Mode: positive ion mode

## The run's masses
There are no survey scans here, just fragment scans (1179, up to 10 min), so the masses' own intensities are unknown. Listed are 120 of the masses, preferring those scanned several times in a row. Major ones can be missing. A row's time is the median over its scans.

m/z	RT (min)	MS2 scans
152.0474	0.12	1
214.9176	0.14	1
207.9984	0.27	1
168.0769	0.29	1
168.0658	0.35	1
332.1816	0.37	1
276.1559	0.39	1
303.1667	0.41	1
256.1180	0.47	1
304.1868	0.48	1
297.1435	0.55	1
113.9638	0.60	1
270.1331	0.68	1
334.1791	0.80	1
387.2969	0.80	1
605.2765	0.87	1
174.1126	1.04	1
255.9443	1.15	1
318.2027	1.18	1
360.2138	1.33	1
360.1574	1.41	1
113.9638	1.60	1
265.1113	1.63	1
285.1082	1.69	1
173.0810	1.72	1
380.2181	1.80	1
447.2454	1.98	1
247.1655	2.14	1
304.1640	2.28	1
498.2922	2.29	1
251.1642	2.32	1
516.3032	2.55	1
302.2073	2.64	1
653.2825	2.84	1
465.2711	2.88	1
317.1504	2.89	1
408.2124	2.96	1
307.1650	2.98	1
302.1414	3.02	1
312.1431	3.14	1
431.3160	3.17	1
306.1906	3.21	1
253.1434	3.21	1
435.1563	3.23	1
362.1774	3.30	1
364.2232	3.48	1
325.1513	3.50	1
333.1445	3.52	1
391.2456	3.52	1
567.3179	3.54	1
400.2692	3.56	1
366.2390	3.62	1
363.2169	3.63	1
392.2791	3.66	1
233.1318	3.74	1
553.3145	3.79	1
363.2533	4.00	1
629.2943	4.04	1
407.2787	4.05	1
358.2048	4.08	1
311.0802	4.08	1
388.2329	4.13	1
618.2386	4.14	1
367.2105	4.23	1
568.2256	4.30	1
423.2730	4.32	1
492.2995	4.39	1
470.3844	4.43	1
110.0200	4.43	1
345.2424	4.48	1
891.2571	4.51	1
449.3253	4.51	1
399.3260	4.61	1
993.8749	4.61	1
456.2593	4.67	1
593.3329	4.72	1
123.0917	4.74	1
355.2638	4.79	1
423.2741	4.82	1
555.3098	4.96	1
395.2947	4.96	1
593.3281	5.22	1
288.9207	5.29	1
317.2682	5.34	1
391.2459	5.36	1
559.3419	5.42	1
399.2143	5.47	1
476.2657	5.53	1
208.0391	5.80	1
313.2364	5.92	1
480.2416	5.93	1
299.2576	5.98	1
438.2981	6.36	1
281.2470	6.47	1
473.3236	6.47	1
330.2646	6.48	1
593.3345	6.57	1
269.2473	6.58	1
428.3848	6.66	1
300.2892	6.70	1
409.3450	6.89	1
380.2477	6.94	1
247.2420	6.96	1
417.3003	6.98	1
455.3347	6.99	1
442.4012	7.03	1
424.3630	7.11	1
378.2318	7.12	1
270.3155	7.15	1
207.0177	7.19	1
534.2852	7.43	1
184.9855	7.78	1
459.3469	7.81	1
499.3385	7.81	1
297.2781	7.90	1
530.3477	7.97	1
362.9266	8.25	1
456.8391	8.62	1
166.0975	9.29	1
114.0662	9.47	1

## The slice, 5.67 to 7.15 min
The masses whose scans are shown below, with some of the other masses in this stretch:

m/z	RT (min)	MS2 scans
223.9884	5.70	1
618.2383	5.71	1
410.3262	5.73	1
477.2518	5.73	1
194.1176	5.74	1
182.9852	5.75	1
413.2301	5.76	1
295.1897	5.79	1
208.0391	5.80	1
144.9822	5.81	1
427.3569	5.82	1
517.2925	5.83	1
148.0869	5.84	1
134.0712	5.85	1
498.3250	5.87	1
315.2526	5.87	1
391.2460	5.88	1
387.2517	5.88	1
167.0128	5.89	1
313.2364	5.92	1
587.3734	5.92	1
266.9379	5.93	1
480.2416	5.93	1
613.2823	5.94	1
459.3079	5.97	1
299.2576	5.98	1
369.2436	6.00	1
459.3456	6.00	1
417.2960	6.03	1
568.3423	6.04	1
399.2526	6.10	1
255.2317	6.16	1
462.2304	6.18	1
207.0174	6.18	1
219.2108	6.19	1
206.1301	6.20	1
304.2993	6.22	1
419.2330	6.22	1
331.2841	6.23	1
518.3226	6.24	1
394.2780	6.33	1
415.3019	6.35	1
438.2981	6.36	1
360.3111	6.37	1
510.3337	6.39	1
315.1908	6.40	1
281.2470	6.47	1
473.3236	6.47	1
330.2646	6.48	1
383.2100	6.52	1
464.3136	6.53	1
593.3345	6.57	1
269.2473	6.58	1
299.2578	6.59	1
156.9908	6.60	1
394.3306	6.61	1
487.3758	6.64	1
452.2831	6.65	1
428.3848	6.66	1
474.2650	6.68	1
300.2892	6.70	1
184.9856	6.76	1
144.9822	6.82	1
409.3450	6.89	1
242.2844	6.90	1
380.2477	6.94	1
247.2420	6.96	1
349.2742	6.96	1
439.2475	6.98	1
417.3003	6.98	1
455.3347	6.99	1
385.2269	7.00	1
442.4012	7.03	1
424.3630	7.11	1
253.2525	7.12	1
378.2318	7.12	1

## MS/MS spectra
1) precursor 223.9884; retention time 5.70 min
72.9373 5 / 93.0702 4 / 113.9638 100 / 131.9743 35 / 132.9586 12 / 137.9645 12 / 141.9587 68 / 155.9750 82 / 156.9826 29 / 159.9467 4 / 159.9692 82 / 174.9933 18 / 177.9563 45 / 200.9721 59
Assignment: Likely inorganic or metal-containing ion.

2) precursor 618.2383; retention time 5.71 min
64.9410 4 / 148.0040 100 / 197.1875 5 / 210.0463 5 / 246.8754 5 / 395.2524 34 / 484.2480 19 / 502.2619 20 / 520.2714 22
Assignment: Tentatively 3-Sulfocholyltaurine, CC(CCC(=O)NCCS(=O)(=O)O)C1CCC2C3C(O)CC4CC(OS(=O)(=O)O)CCC4(C)C3CC(O)C12C or a related isomer (C26H45NO10S2, [M+Na]+).
Peak formulas, by exact mass: 520.2714 = C26H43NNaO6S+ (H2O4S lost)
Ranked candidates for C26H45NO10S2 [M+Na]+: 3-Sulfocholyltaurine, CC(CCC(=O)NCCS(=O)(=O)O)C1CCC2C3C(O)CC4CC(OS(=O)(=O)O)CCC4(C)C3CC(O)C12C 0.14; CC(CCC(=O)NCCS(=O)(=O)O)C1CCC2C3C(OS(=O)(=O)O)CC4CC(O)CCC4(C)C3CC(O)C12C 0.09; CC(CCC(=O)NCCS(=O)(=O)O)C1CCC2C3C(OS(=O)(=O)O)C(O)C4CC(O)CCC4(C)C3CCC12C 0.07; something else 0.70

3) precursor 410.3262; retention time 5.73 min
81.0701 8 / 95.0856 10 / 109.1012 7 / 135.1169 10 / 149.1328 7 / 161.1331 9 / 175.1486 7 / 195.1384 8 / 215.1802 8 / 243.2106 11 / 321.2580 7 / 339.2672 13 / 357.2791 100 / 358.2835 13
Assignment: C24H44NO4+; most likely C24H40O4 as [M+NH4]+. No structure assigned. Likely class: Steroids and steroid derivatives.
Peak formulas, by exact mass: 81.0701 = C6H9+; 95.0856 = C7H11+; 109.1012 = C8H13+; 135.1169 = C10H15+; 149.1328 = C11H17+; 161.1331 = C12H17+; 175.1486 = C13H19+; 195.1384 = C12H19O2+; 215.1802 = C16H23+; 321.2580 = C24H33+; 339.2672 = C24H35O+; 357.2791 = C24H37O2+ (2 H2O + NH3 lost)
Ranked candidates for C24H40O4 [M+NH4]+: Deoxycholic acid, CC(CCC(=O)O)C1CCC2C3CCC4CC(O)CCC4(C)C3CC(O)C12C 0.20; Hyodeoxycholic acid, CC(CCC(=O)O)C1CCC2C3CC(O)C4CC(O)CCC4(C)C3CCC12C 0.15; ChenoDeoxyCholic acid, CC(CCC(=O)O)C1CCC2C3C(O)CC4CC(O)CCC4(C)C3CCC12C 0.11; CC(CCC(=O)O)C1CCC2C3CCC4CC(O)CCC4(C)C3C(O)CC12C 0.07; 1beta,3alpha-Dihydroxy-5beta-cholan-24-oic Acid, CC(CCC(=O)O)C1CCC2C3CCC4CC(O)CC(O)C4(C)C3CCC12C 0.04; something else 0.43

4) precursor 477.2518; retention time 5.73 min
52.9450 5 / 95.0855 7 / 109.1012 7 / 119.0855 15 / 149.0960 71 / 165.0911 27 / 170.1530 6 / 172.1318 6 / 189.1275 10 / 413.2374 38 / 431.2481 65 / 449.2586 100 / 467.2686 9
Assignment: Mass differences fit CO to 449.2586, CH2O2 to 431.2481, CH2O2 + H2O to 413.2374. Candidate ion formulas, none certain: C25H38N2O5P+ 0.66; C32H33N2O2+ 0.17. The first would be C25H37N2O5P as [M+H]+. Under C25H38N2O5P+: fragment formulas: 449.2586 C24H38N2O4P+, 431.2481 C24H36N2O3P+, 189.1275 C13H17O+, 165.0911 C10H13O2+, 149.0960 C10H13O+, 119.0855 C9H11+, 109.1012 C8H13+, 95.0855 C7H11+. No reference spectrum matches.

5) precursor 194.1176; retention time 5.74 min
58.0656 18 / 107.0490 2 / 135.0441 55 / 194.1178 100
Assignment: [M]+ of C11H16NO2; best candidate, uncertain: (4-carboxyphenyl)methyl-trimethylazanium, C[N+](C)(C)Cc1ccc(C(=O)O)cc1.
Peak formulas, by exact mass: 58.0656 = C3H8N+; 107.0490 = C7H7O+ (C4H9NO lost); 135.0441 = C8H7O2+ (C3H9N lost); 194.1178 = C11H16NO2+ (precursor)
Ranked candidates for C11H16NO2 [M]+: (4-carboxyphenyl)methyl-trimethylazanium, C[N+](C)(C)Cc1ccc(C(=O)O)cc1 0.58; (3-carboxyphenyl)methyl-trimethylazanium, C[N+](C)(C)Cc1cccc(C(=O)O)c1 0.06; something else 0.36

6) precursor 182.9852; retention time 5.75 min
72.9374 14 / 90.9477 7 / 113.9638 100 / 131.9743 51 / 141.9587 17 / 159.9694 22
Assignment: Likely inorganic or metal-containing ion.

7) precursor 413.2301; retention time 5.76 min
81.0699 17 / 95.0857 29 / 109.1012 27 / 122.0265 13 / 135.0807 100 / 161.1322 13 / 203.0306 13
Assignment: Low-mass fragments fit 161.1322 C12H17+, 135.0807 C9H11O+, 109.1012 C8H13+, 95.0857 C7H11+, 81.0699 C6H9+. Candidate ion formulas, none certain: C21H37N2O2S2+ 0.21; C23H34NaO5+ 0.09. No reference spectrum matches.

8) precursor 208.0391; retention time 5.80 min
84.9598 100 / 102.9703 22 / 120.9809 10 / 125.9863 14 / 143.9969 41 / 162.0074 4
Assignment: Reads as calcium adduct ion (CaC7H10N3O2+).

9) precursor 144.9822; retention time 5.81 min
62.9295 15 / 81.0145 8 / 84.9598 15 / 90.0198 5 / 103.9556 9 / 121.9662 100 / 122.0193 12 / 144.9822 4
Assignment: Likely inorganic or metal-containing ion.

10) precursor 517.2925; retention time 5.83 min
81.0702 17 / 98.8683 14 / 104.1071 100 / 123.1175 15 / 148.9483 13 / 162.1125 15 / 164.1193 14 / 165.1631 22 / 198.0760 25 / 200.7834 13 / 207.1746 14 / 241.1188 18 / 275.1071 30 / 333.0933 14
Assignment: Low-mass fragments fit 165.1631 C12H21+, 123.1175 C9H15+, 104.1071 C5H14NO+, 81.0702 C6H9+. Candidate ion formulas, none certain: C28H41N2O7+ 0.08. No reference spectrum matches.

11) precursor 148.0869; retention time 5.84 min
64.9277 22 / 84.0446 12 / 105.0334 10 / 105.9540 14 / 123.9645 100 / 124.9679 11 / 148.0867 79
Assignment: Best ion formula, uncertain: C8H10N3+. This scan alone may not settle the call. Much of the strong signal is not assigned to this ion.

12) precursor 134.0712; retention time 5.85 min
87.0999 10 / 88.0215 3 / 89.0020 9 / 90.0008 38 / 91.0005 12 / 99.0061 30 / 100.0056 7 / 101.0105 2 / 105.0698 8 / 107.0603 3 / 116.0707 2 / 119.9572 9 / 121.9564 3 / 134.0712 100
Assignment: The ion is C7H8N3+. This scan alone may not settle the call.

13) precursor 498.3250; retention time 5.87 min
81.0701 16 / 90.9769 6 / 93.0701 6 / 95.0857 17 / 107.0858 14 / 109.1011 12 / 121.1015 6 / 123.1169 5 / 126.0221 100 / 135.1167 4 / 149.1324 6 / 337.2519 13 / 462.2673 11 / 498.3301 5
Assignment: C27H48NO5S+; most likely C27H47NO5S as [M+H]+. No structure assigned.
Peak formulas, by exact mass: 81.0701 = C6H9+; 93.0701 = C7H9+; 95.0857 = C7H11+; 107.0858 = C8H11+; 109.1011 = C8H13+; 121.1015 = C9H13+; 123.1169 = C9H15+; 126.0221 = C2H8NO3S+; 135.1167 = C10H15+; 149.1324 = C11H17+; 337.2519 = C24H33O+; 498.3301 = C27H48NO5S+ (precursor)

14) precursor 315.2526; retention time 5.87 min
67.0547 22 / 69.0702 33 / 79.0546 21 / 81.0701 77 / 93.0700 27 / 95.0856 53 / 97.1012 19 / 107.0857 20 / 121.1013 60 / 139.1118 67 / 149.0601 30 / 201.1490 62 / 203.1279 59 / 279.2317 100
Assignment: A weak lead: FA 18:1;O2, C18H34O4, [M+H]+.
Peak formulas, by exact mass: 67.0547 = C5H7+; 69.0702 = C5H9+; 79.0546 = C6H7+; 81.0701 = C6H9+; 93.0700 = C7H9+; 95.0856 = C7H11+; 97.1012 = C7H13+; 107.0857 = C8H11+; 121.1013 = C9H13+; 139.1118 = C9H15O+; 201.1490 = C11H21O3+; 203.1279 = C10H19O4+; 279.2317 = C18H31O2+ (2 H2O lost)

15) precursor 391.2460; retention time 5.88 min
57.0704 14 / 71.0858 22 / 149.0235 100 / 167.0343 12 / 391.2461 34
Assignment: Best ion formula, uncertain: C21H36NaO5+. This ion alone may not settle the call.
Peak formulas, by exact mass: 57.0704 = C4H9+; 71.0858 = C5H11+; 149.0235 = C8H5O3+; 167.0343 = C8H7O4+; 391.2461 = C21H36NaO5+ (precursor)

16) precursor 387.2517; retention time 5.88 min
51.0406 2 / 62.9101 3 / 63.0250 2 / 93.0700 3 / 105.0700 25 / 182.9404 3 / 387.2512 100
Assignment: Best ion formula, uncertain: C22H36NaO4+. This scan alone may not settle the call.
Peak formulas, by exact mass: 93.0700 = C7H9+; 105.0700 = C8H9+; 387.2512 = C22H36NaO4+ (precursor)
Ranked candidates for C22H36O4 [M+Na]+: CC=C(C)CC(C)C(O)C(C)C(=O)C(C)C=C(C)C=CCC(C)C(=O)O 0.12; something else 0.88

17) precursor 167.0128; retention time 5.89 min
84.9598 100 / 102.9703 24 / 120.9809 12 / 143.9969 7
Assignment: Likely inorganic or metal-containing ion.

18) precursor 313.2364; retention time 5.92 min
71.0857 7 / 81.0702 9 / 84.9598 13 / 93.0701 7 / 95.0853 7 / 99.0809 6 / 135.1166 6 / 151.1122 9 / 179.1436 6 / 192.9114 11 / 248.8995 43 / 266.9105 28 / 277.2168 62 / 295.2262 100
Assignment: C18H33O4+; most likely C18H32O4 as [M+H]+. No structure assigned.
Peak formulas, by exact mass: 71.0857 = C5H11+; 81.0702 = C6H9+; 93.0701 = C7H9+; 95.0853 = C7H11+; 99.0809 = C6H11O+; 135.1166 = C10H15+; 151.1122 = C10H15O+; 179.1436 = C12H19O+; 277.2168 = C18H29O2+ (2 H2O lost); 295.2262 = C18H31O3+ (H2O lost)

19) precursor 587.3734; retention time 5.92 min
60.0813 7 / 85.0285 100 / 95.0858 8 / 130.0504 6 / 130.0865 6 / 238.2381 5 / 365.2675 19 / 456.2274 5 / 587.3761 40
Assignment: Low-mass fragments fit 130.0865 C6H12NO2+, 130.0504 C5H8NO3+, 95.0858 C7H11+, 85.0285 C4H5O2+, 60.0813 C3H10N+. Formula: undetermined. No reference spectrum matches.

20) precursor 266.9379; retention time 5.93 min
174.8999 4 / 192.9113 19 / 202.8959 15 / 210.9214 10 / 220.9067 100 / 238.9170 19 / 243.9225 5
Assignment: Likely inorganic or metal-containing ion.

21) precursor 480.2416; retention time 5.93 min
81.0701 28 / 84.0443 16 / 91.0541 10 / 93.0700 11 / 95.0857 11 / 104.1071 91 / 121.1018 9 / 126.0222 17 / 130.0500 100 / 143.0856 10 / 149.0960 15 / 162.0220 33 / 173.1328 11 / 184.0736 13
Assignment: Low-mass fragments fit 173.1328 C13H17+, 143.0856 C11H11+, 130.0500 C5H8NO3+, 121.1018 C9H13+, 104.1071 C5H14NO+, 95.0857 C7H11+, 93.0700 C7H9+, 91.0541 C7H7+, 84.0443 C4H6NO+, 81.0701 C6H9+. Candidate ion formulas, none certain: C25H38NO6S+ 0.41. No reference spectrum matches.

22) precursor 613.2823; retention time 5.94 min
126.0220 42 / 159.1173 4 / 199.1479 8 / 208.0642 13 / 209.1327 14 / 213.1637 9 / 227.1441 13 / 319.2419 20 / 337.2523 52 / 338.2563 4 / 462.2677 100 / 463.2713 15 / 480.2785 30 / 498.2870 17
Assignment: The ion is C26H49N2O10S2+.
Peak formulas, by exact mass: 126.0220 = C2H8NO3S+; 159.1173 = C12H15+; 199.1479 = C15H19+; 208.0642 = C7H14NO4S+; 213.1637 = C16H21+; 227.1441 = C16H19O+; 480.2785 = C22H42NO10+

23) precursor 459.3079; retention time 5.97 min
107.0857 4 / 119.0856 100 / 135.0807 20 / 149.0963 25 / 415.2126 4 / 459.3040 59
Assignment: Low-mass fragments fit 149.0963 C10H13O+, 135.0807 C9H11O+, 119.0856 C9H11+. Candidate ion formulas, none certain: C26H44NaO5+ 0.16; C23H43N2O7+ 0.11. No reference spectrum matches.

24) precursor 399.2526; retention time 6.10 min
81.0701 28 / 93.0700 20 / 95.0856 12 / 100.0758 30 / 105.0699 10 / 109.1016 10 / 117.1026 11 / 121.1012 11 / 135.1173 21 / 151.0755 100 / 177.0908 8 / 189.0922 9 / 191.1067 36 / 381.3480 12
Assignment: The ion is C25H35O4+.
Peak formulas, by exact mass: 81.0701 = C6H9+; 93.0700 = C7H9+; 95.0856 = C7H11+; 105.0699 = C8H9+; 109.1016 = C8H13+; 121.1012 = C9H13+; 135.1173 = C10H15+; 151.0755 = C9H11O2+; 177.0908 = C11H13O2+; 189.0922 = C12H13O2+; 191.1067 = C12H15O2+

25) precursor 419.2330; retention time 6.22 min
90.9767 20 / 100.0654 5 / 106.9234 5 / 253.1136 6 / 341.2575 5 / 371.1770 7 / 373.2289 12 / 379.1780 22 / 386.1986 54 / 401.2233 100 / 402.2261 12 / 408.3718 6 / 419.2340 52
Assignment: Mass differences fit H2O to 401.2233, CH2O2 to 373.2289. Candidate ion formulas, none certain: C26H31N2O3+ 0.94. The first would be C26H30N2O3 as [M+H]+. Under C26H31N2O3+: fragments: 401.2233 C26H29N2O2+, 373.2289 C25H29N2O+, 371.1770 C24H23N2O2+. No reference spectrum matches.

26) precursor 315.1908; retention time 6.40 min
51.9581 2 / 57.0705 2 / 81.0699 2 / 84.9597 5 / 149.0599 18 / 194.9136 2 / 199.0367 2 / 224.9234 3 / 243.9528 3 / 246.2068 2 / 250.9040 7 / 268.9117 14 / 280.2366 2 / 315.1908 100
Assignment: Low-mass fragments fit 81.0699 C6H9+, 57.0705 C4H9+. Formula: undetermined. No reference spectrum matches.

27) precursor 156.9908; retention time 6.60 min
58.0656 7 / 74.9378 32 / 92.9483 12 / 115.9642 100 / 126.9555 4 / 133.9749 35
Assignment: Likely inorganic or metal-containing ion.

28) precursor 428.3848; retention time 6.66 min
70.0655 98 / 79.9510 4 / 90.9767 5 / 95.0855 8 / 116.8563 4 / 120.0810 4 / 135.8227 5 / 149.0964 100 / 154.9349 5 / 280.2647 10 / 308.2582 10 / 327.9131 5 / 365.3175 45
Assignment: Candidate ion formulas, none certain: C24H50N3O3+ 0.71. The first would be C24H49N3O3 as [M+H]+. Under C24H50N3O3+: fragment formulas: 365.3175 C22H41N2O2+, 280.2647 C18H34NO+, 149.0964 C10H13O+, 120.0810 C8H10N+, 95.0855 C7H11+, 70.0655 C4H8N+. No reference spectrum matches.

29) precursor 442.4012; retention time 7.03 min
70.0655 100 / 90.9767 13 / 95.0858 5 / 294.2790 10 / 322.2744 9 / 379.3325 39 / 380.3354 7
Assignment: Likely the lipid FA 20:1 amide of ornithine (C25H48N2O3, [M+NH4]+).
Peak formulas, by exact mass: 70.0655 = C4H8N+; 95.0858 = C7H11+; 294.2790 = C19H36NO+; 379.3325 = C23H43N2O2+

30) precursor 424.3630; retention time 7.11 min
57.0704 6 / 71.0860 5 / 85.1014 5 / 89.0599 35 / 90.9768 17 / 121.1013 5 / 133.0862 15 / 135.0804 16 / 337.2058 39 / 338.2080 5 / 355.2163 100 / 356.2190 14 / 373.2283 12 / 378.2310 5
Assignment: Best ion formula, uncertain: C22H50NO6+. Much of the strong signal is not assigned to this ion.

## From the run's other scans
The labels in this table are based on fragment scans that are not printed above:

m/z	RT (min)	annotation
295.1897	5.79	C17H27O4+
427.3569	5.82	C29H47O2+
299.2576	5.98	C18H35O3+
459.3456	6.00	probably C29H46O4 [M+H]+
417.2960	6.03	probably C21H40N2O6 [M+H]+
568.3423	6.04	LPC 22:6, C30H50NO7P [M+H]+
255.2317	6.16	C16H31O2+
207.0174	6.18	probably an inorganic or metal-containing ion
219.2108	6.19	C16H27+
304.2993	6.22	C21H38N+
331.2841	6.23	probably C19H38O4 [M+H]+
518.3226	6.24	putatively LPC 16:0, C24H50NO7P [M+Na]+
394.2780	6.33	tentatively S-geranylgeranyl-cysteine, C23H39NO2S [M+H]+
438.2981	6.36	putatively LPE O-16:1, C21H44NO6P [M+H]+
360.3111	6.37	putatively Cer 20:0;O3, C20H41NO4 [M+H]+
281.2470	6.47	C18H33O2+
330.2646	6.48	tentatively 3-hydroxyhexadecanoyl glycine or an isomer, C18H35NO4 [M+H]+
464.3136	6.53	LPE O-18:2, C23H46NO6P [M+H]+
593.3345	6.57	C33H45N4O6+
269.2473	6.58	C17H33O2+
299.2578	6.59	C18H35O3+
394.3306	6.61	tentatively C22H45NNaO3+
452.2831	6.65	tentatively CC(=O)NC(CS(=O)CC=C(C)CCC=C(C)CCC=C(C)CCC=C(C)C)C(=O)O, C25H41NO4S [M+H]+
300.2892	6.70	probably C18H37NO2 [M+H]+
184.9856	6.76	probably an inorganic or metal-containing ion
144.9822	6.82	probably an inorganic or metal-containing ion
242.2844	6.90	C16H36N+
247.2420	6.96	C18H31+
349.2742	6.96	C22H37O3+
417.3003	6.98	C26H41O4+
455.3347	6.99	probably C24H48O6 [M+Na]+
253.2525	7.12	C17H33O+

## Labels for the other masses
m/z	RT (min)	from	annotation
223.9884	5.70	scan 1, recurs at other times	probably an inorganic or metal-containing ion (perhaps background, or a peak's tail)
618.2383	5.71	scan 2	tentatively 3-Sulfocholyltaurine or an isomer, C26H45NO10S2 [M+Na]+
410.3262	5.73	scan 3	probably C24H40O4 [M+NH4]+
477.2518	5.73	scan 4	unassigned
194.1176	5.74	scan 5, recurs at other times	tentatively (4-carboxyphenyl)methyl-trimethylazanium, C11H16NO2 [M]+, usually a lab contaminant (perhaps background, or a peak's tail)
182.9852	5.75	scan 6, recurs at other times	probably an inorganic or metal-containing ion (perhaps background, or a peak's tail)
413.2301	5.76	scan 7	unassigned
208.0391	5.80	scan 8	probably a calcium adduct ion
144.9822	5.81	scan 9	probably an inorganic or metal-containing ion
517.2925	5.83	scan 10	unassigned
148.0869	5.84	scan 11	tentatively C8H10N3+ (the spectrum may be mixed)
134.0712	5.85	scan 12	probably C7H8N3+
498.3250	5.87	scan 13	probably C27H47NO5S [M+H]+
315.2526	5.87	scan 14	tentatively FA 18:1;O2, C18H34O4 [M+H]+
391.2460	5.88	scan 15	tentatively C21H36NaO5+
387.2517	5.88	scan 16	tentatively C22H36NaO4+
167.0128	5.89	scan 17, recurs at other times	probably an inorganic or metal-containing ion (perhaps background, or a peak's tail)
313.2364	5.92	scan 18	probably C18H32O4 [M+H]+
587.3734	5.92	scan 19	unassigned
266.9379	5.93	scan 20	probably an inorganic or metal-containing ion
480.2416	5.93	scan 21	unassigned
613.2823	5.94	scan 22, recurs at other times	C26H49N2O10S2+ (perhaps background, or a peak's tail)
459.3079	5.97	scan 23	unassigned
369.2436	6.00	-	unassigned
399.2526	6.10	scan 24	C25H35O4+
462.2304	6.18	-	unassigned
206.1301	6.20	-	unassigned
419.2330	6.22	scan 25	unassigned
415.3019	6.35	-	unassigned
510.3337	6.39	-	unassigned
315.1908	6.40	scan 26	unassigned
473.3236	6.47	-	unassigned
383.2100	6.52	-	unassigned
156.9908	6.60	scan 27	probably an inorganic or metal-containing ion
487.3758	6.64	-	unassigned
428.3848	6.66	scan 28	unassigned
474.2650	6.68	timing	probably [M+Na]+ of the molecule that gives 452.2831 (C25H41NO4S)
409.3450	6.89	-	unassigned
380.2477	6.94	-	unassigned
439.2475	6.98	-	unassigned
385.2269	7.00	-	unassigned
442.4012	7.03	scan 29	likely FA 20:1 amide of ornithine, C25H48N2O3 [M+NH4]+
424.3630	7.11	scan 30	tentatively C22H50NO6+ (the spectrum may be mixed)
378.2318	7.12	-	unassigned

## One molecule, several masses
- At 6.65 min, 2 masses probably come from one molecule, tentatively CC(=O)NC(CS(=O)CC=C(C)CCC=C(C)CCC=C(C)CCC=C(C)C)C(=O)O (C25H41NO4S): 452.2831 [M+H]+ and 474.2650 [M+Na]+.